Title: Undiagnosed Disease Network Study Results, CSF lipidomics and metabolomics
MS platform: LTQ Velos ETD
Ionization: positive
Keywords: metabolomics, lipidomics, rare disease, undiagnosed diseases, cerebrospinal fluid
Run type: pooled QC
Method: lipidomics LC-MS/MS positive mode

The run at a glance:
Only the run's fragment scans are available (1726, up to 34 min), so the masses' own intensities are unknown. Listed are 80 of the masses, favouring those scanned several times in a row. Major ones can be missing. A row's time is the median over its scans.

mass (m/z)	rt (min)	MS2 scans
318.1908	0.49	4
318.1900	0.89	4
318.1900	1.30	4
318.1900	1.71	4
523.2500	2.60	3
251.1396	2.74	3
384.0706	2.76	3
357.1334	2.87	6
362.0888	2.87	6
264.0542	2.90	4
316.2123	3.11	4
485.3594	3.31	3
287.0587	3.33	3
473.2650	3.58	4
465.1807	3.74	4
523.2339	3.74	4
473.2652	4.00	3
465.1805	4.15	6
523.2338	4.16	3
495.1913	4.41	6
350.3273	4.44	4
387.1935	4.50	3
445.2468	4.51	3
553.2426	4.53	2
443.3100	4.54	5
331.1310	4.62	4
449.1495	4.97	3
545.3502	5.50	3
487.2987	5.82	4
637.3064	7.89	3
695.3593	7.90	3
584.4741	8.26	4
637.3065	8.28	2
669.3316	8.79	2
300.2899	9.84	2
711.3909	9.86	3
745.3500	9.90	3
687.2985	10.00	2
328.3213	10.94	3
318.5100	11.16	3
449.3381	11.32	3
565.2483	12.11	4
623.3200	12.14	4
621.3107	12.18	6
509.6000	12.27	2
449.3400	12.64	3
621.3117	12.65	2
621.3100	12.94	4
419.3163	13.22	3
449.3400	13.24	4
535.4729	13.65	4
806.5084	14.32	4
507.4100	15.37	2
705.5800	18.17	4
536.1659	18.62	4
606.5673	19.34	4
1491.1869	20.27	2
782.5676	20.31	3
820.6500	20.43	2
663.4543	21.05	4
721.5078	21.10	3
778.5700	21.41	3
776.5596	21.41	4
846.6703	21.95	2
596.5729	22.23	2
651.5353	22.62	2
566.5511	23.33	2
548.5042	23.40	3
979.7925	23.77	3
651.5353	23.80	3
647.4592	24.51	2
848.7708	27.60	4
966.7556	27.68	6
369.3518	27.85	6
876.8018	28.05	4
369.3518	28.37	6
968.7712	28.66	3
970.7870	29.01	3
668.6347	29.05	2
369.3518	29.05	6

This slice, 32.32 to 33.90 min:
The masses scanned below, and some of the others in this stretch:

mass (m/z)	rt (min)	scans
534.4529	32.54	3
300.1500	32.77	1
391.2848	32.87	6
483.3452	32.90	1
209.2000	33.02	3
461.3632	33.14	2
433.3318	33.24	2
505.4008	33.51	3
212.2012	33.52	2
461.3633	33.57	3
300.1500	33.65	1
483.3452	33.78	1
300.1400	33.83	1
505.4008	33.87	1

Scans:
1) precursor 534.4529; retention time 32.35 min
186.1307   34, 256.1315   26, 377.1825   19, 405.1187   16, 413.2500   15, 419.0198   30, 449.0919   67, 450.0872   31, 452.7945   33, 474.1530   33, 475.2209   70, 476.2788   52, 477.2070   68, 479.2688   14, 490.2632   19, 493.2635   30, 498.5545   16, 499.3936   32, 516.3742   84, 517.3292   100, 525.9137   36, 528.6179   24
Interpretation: Tentative composition C33H60NO4+. This scan alone may not settle the call.

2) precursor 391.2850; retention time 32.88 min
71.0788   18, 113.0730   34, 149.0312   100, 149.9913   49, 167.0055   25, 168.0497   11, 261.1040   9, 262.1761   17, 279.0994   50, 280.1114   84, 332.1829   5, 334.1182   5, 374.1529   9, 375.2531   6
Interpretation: Tentative composition C24H39O4+. This scan alone may not settle the call. Much of the strong signal is not assigned to this ion.

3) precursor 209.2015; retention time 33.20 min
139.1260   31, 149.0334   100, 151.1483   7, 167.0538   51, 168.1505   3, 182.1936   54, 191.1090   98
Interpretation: Reads as siloxane background ion. This scan alone may not settle the call. Estimated probability 0.92.

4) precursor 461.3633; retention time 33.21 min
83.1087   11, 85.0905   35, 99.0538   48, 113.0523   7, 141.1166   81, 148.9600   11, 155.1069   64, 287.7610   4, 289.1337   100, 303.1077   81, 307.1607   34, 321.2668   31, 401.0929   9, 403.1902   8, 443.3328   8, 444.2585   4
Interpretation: Tentative composition C29H49O4+. This ion alone may not settle the call. Much of the strong signal is not assigned to this ion.

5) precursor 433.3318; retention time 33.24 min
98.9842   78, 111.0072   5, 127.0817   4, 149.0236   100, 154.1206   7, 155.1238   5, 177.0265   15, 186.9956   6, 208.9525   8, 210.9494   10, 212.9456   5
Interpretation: Tentative composition C27H45O4+. Estimated probability 0.58.
Peaks: 111.0072 C5H3O3+; 149.0236 C8H5O3+
Ranked candidates for C27H44O4 [M+H]+: 2-O-decyl 1-O-nonyl benzene-1,2-dicarboxylate, CCCCCCCCCCOC(=O)c1ccccc1C(=O)OCCCCCCCCC (0.16); something else (0.84)

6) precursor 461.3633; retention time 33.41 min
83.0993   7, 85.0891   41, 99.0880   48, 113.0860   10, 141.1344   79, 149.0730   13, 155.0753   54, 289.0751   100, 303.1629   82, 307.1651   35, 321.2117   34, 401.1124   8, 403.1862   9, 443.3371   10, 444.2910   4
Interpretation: Tentative composition C29H49O4+. This ion alone may not settle the call. Much of the strong signal is not assigned to this ion.

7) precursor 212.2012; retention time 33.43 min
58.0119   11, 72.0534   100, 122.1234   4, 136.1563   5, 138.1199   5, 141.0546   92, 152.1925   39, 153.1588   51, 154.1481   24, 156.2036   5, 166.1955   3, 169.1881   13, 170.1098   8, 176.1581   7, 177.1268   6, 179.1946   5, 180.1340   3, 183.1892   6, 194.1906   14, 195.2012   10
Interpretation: Tentative composition C13H26NO+. Much of the strong signal is not assigned to this ion.

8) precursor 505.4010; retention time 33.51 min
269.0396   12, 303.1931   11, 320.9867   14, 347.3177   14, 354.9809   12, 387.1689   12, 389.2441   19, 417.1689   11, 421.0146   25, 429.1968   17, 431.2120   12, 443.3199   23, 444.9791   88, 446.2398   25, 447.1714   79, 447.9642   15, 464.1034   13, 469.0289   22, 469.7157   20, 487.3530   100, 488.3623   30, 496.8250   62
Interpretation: Tentative composition C30H53N2O4+. This scan alone may not settle the call. Much of the strong signal is not assigned to this ion.

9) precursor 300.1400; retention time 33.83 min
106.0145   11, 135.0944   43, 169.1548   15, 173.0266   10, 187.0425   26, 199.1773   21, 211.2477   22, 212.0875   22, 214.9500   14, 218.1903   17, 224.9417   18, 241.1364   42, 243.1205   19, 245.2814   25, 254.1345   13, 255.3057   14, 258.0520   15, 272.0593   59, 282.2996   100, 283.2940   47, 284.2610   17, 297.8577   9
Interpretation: Neutral losses: CH2O2 to 254.1345.

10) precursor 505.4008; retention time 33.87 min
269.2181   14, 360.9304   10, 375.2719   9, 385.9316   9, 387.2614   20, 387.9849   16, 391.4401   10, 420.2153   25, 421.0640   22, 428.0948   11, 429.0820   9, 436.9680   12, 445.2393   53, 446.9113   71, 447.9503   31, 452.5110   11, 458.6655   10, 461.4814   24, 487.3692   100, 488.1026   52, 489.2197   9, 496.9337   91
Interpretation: Tentative composition C30H53N2O4+. This scan alone may not settle the call.

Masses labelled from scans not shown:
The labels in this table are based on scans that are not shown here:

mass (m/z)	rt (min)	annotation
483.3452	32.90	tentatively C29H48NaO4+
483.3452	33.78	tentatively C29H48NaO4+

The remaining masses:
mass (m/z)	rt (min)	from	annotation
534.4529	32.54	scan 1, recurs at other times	tentatively C33H60NO4+ (perhaps background, or a peak's tail)
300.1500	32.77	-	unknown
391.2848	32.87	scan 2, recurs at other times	tentatively C24H39O4+ (the spectrum may be mixed) (perhaps background, or a peak's tail)
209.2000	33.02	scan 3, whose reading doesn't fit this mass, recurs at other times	unknown (perhaps background, or a peak's tail)
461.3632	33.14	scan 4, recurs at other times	tentatively C29H49O4+ (the spectrum may be mixed) (perhaps background, or a peak's tail)
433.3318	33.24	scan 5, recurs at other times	tentatively C27H45O4+ (perhaps background, or a peak's tail)
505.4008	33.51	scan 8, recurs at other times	tentatively C30H53N2O4+ (the spectrum may be mixed) (perhaps background, or a peak's tail)
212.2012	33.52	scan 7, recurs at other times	tentatively C13H26NO+ (the spectrum may be mixed) (perhaps background, or a peak's tail)
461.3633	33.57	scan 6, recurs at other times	tentatively C29H49O4+ (the spectrum may be mixed) (perhaps background, or a peak's tail)
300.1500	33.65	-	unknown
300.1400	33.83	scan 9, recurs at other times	unknown (perhaps background, or a peak's tail)
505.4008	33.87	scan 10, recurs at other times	tentatively C30H53N2O4+ (perhaps background, or a peak's tail)